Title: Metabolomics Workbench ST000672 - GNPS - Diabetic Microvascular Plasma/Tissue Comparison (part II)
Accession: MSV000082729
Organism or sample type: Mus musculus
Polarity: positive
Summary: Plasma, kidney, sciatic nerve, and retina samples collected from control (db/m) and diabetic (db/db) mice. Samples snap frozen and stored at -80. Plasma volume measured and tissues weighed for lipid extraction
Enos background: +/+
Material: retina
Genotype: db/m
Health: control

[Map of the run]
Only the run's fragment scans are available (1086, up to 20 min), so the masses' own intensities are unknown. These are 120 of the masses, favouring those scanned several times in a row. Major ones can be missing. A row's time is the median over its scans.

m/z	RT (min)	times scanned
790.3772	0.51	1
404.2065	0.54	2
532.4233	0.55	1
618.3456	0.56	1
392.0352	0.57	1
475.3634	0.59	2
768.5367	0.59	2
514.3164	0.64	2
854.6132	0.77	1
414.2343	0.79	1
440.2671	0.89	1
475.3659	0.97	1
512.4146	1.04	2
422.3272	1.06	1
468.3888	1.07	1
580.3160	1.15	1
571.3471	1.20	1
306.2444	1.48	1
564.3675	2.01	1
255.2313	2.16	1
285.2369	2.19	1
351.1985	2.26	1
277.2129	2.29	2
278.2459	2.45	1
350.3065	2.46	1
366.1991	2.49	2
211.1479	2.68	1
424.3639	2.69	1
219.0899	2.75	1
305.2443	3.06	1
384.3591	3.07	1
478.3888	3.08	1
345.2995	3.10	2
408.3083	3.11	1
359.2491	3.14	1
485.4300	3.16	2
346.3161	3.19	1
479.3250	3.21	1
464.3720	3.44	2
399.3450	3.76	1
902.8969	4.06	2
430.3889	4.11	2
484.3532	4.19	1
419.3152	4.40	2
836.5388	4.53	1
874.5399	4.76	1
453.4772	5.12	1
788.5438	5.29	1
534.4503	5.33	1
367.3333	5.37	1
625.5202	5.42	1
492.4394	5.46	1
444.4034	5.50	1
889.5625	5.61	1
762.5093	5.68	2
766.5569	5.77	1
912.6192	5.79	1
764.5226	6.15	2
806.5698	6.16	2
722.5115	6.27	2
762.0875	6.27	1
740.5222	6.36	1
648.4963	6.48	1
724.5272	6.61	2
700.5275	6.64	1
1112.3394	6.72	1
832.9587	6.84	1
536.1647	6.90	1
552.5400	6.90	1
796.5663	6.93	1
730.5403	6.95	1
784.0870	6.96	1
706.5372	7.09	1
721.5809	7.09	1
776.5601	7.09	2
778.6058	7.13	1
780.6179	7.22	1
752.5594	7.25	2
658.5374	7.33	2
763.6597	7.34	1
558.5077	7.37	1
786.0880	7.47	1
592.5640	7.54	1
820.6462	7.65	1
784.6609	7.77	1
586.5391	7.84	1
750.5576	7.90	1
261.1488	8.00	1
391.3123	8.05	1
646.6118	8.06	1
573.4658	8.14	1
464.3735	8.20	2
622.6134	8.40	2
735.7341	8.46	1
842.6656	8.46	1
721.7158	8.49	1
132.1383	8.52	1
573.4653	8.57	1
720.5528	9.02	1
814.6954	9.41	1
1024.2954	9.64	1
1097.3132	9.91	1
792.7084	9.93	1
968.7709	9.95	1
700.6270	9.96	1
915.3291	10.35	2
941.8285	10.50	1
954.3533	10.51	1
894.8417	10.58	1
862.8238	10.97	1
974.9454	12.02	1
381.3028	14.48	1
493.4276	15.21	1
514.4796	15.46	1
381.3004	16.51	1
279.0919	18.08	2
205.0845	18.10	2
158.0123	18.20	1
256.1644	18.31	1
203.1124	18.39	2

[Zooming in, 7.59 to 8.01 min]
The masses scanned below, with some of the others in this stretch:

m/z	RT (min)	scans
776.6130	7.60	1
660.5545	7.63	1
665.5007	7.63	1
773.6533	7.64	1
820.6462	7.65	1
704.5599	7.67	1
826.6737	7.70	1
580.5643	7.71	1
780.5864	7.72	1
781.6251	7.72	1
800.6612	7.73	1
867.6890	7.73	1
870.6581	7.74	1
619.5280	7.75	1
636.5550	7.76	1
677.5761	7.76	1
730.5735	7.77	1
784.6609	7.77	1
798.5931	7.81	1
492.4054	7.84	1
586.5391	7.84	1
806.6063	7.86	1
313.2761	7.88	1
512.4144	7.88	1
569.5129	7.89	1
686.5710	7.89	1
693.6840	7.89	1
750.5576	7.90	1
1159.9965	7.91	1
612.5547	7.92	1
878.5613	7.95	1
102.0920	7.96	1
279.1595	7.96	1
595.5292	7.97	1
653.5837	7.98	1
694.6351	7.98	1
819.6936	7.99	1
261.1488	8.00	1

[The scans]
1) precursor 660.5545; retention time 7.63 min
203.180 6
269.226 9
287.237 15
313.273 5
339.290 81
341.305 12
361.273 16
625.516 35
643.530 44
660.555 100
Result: DG 18:1_20:4, C41H70O5, [M+NH4]+; diacylglycerol by its class-specific fragments.
Annotated peaks: 203.180 C15H23+ | 269.226 C20H29+ | 287.237 C20H31O+ | 313.273 C19H37O3+ | 339.290 C21H39O3+ | 341.305 C21H41O3+ | 361.273 C23H37O3+ | 625.516 C41H69O4+ (H2O + NH3 lost) | 643.530 C41H71O5+ (NH3 lost) | 660.555 C41H74NO5+ (precursor)

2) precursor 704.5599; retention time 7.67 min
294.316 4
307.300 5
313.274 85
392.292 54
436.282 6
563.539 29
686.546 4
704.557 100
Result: Ion C39H79NO7P+, likely [M+H]+ of C39H78NO7P; structure open. (p = 1.00).
Annotated peaks: 294.316 C20H40N+ | 307.300 C21H39O+ | 313.274 C19H37O3+ | 392.292 C20H43NO4P+ | 436.282 C21H43NO6P+ | 563.539 C37H71O3+ (C2H8NO4P lost) | 686.546 C39H77NO6P+ (H2O lost) | 704.557 C39H79NO7P+ (precursor)

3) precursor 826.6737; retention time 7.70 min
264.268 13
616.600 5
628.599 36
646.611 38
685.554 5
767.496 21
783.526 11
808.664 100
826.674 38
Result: Ion C48H92NO9+, likely [M+H]+ of C48H91NO9; structure open. (p = 0.97).
Annotated peaks: 264.268 C18H34N+ | 616.600 C41H78NO2+ | 646.611 C42H80NO3+ (C6H12O6 lost) | 808.664 C48H90NO8+ (H2O lost) | 826.674 C48H92NO9+ (precursor)

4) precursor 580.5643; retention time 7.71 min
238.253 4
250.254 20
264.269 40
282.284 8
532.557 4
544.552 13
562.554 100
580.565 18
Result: Tentatively the lipid Cer 37:1;O2 (C37H73NO3, [M+H]+). (p = 0.69).
Annotated peaks: 238.253 C16H32N+ | 250.254 C17H32N+ | 264.269 C18H34N+ | 562.554 C37H72NO2+ (H2O lost) | 580.565 C37H74NO3+ (precursor)

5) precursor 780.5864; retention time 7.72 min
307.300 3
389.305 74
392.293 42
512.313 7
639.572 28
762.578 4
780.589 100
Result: Composition C45H83NO7P+; not identified further. (p = 1.00). Class: Glycerophospholipids.
Annotated peaks: 307.300 C21H39O+ | 389.305 C25H41O3+ | 512.313 C27H47NO6P+ | 639.572 C43H75O3+ (C2H8NO4P lost) | 762.578 C45H81NO6P+ (H2O lost) | 780.589 C45H83NO7P+ (precursor)

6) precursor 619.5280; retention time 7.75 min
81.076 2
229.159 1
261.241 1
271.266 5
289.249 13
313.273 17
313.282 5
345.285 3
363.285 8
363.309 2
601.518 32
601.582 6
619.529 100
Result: Ion formula probably C39H71O5+.
Annotated peaks: 229.159 C16H21O+ | 261.241 C15H33O3+ | 313.273 C19H37O3+ | 363.309 C20H43O5+ | 601.518 C39H69O4+ (H2O lost) | 619.529 C39H71O5+ (precursor)

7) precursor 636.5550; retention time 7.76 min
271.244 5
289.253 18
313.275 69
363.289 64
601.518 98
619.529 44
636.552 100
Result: Fragments are those of a diacylglycerol. Mass fits DG 16:0_20:3, C39H70O5, as [M+NH4]+.
Annotated peaks: 271.244 C20H31+ | 289.253 C20H33O+ | 313.275 C19H37O3+ | 363.289 C23H39O3+ | 601.518 C39H69O4+ (H2O + NH3 lost) | 619.529 C39H71O5+ (NH3 lost) | 636.552 C39H74NO5+ (precursor)

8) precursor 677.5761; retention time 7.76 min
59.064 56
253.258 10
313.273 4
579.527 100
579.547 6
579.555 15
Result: Ion formula probably C41H77N2O5+. This ion alone may not settle the call. (p = 0.75).
Annotated peaks: 313.273 C19H37O3+ | 579.527 C39H67N2O+ | 579.547 C36H71N2O3+ (C5H6O2 lost)

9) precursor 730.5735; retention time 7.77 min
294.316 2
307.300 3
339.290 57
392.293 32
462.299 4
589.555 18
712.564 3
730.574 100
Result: Ion C41H81NO7P+, likely [M+H]+ of C41H80NO7P; structure open. (p = 1.00). Class: Glycerophospholipids.
Annotated peaks: 294.316 C20H40N+ | 307.300 C21H39O+ | 339.290 C21H39O3+ | 462.299 C23H45NO6P+ | 589.555 C39H73O3+ (C2H8NO4P lost) | 712.564 C41H79NO6P+ (H2O lost) | 730.574 C41H81NO7P+ (precursor)

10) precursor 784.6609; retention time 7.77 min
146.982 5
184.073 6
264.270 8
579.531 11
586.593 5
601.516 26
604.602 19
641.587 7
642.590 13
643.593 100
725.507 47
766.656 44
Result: Composition C46H90NO8+; not identified further. This scan alone may not settle the call.

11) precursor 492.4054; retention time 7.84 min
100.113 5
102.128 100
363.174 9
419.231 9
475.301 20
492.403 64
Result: Ion formula probably C30H54NO4+. The call may need more than this one scan. (p = 0.57)

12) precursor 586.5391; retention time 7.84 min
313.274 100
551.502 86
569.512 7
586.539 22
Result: Level 3: DG 16:0_16:0 | C35H68O5 | [M+NH4]+.
Annotated peaks: 313.274 C19H37O3+ | 551.502 C35H67O4+ (H2O + NH3 lost) | 569.512 C35H69O5+ (NH3 lost) | 586.539 C35H72NO5+ (precursor)

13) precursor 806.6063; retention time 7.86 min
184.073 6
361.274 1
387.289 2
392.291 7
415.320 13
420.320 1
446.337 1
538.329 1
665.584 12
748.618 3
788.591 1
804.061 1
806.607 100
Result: Composition C47H85NO7P+; not identified further. (p = 0.98). Class: Glycerophospholipids.
Annotated peaks: 184.073 C5H15NO4P+ | 361.274 C23H37O3+ | 387.289 C25H39O3+ | 392.291 C20H43NO4P+ | 415.320 C27H43O3+ | 446.337 C24H49NO4P+ | 538.329 C29H49NO6P+ | 788.591 C47H83NO6P+ (H2O lost) | 806.607 C47H85NO7P+ (precursor)

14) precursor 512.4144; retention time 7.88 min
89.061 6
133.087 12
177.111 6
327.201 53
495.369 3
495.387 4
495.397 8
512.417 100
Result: Ion C26H58NO8+, likely [M+NH4]+ of C26H54O8; structure open. (p = 0.95). Class: Organooxygen compounds.
Annotated peaks: 89.061 C4H9O2+ | 133.087 C6H13O3+ | 327.201 C14H31O8+ (C12H27N lost) | 495.387 C26H55O8+ (NH3 lost) | 512.417 C26H58NO8+ (precursor)
Possible structures for C26H54O8 [M+NH4]+ (probability): Dodecylheptaglycol, CCCCCCCCCCCCOCCOCCOCCOCCOCCOCCOCCO: 0.14 | CCCCCCCCCCC(C)OCCOCCOCCOCCOCCOCCOCCO (in silico): 0.07 | CCCCCCCC(CCCC)OCCOCCOCCOCCOCCOCCOCCO: 0.06 | none of these: 0.73

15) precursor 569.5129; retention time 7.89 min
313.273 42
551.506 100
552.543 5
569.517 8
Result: Appears at about the same time as scan 12, and together they fit one molecule, C35H68O5, as [M+NH4]+ there and [M+H]+ here. That would make the ion C35H69O5+.
Annotated peaks: 313.273 C19H37O3+ | 551.506 C35H67O4+ (H2O lost) | 569.517 C35H69O5+ (precursor)

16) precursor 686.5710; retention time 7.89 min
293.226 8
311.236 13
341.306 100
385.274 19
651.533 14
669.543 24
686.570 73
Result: Fragments are those of a diacylglycerol. Mass fits DG 18:0_22:6, C43H72O5, as [M+NH4]+.
Annotated peaks: 293.226 C22H29+ | 311.236 C22H31O+ | 341.306 C21H41O3+ | 385.274 C25H37O3+ | 651.533 C43H71O4+ (H2O + NH3 lost) | 669.543 C43H73O5+ (NH3 lost) | 686.570 C43H76NO5+ (precursor)

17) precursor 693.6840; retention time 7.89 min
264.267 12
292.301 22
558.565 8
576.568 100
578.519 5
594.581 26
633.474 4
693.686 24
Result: Formula candidates: C44H89N2O3+, score 0.58. If right, neutral C44H88N2O3, [M+H]+. Assuming C44H89N2O3+: fragment formulas: 594.581 C38H76NO3+, 576.568 C38H74NO2+, 292.301 C20H38N+, 264.267 C18H34N+.

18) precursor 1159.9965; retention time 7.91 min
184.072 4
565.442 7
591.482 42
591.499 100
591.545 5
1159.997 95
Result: Appears at about the same time as scan 12, and the two masses fit one molecule, C35H68O5, as [M+NH4]+ there and [2M+Na]+ here. So this ion is probably C70H136NaO10+.

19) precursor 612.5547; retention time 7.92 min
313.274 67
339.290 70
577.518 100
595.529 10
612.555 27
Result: Lipid: DG 16:0_18:1 (C37H70O5, [M+NH4]+).
Annotated peaks: 313.274 C19H37O3+ | 339.290 C21H39O3+ | 577.518 C37H69O4+ (H2O + NH3 lost) | 595.529 C37H71O5+ (NH3 lost) | 612.555 C37H74NO5+ (precursor)

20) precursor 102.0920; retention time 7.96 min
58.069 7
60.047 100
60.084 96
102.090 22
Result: Ion formula probably C5H12NO+.

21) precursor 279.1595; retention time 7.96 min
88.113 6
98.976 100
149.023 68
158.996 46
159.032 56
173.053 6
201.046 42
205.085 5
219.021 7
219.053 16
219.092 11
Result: Reads as calcium adduct ion (CaC10H27N2O4+). (p = 0.73)

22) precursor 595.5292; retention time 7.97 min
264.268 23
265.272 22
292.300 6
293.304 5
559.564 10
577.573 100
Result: Elutes with scan 19, and the two masses fit one molecule, C37H70O5, as [M+NH4]+ there and [M+H]+ here. The ion is then C37H71O5+.

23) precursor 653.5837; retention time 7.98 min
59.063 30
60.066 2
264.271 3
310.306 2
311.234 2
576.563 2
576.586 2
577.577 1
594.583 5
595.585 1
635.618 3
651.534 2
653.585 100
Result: Composition C42H78NaO3+; not identified further. This ion alone may not settle the call.

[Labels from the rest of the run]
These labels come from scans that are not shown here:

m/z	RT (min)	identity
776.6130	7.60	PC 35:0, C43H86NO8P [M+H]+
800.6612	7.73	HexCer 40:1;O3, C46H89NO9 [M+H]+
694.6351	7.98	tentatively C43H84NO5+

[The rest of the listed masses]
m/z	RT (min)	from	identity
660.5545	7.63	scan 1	DG 18:1_20:4, C41H70O5 [M+NH4]+
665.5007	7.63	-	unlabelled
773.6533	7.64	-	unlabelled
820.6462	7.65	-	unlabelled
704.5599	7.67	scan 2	probably C39H78NO7P [M+H]+
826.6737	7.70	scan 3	probably C48H91NO9 [M+H]+
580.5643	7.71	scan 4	tentatively Cer 37:1;O2, C37H73NO3 [M+H]+
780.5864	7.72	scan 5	C45H83NO7P+
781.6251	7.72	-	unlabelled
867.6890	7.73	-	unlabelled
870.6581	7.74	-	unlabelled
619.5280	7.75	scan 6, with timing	probably [M+H]+ of the molecule that gives 636.5550 (DG 16:0_20:3)
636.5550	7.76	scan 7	DG 16:0_20:3, C39H70O5 [M+NH4]+
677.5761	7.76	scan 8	tentatively C41H77N2O5+
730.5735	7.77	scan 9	probably C41H80NO7P [M+H]+
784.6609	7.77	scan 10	probably C46H90NO8+
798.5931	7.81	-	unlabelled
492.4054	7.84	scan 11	tentatively C30H54NO4+
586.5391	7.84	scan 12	DG 16:0_16:0, C35H68O5 [M+NH4]+
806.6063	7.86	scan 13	C47H85NO7P+
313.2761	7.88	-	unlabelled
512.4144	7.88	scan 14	probably C26H54O8 [M+NH4]+
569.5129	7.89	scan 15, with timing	probably [M+H]+ of the molecule that gives 586.5391 (DG 16:0_16:0)
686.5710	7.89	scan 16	DG 18:0_22:6, C43H72O5 [M+NH4]+
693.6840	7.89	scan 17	unlabelled
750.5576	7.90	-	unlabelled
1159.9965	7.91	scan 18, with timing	probably [2M+Na]+ of the molecule that gives 586.5391 (DG 16:0_16:0)
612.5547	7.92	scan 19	DG 16:0_18:1, C37H70O5 [M+NH4]+
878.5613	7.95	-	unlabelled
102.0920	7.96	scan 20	tentatively C5H12NO+
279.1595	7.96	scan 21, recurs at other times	probably a calcium adduct ion (perhaps background, or a peak's tail)
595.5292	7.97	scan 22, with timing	probably [M+H]+ of the molecule that gives 612.5547 (DG 16:0_18:1)
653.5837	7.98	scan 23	probably C42H78NaO3+
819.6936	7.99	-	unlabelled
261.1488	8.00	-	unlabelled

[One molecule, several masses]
- At 7.76 min, 2 masses probably come from one molecule, DG 16:0_20:3 (C39H70O5): 636.5550 [M+NH4]+ and 619.5280 [M+H]+.
- At 7.84 min, 3 masses probably come from one molecule, DG 16:0_16:0 (C35H68O5): 586.5391 [M+NH4]+, 569.5129 [M+H]+ and 1159.9965 [2M+Na]+.
- At 7.92 min, 2 masses probably come from one molecule, DG 16:0_18:1 (C37H70O5): 612.5547 [M+NH4]+ and 595.5292 [M+H]+.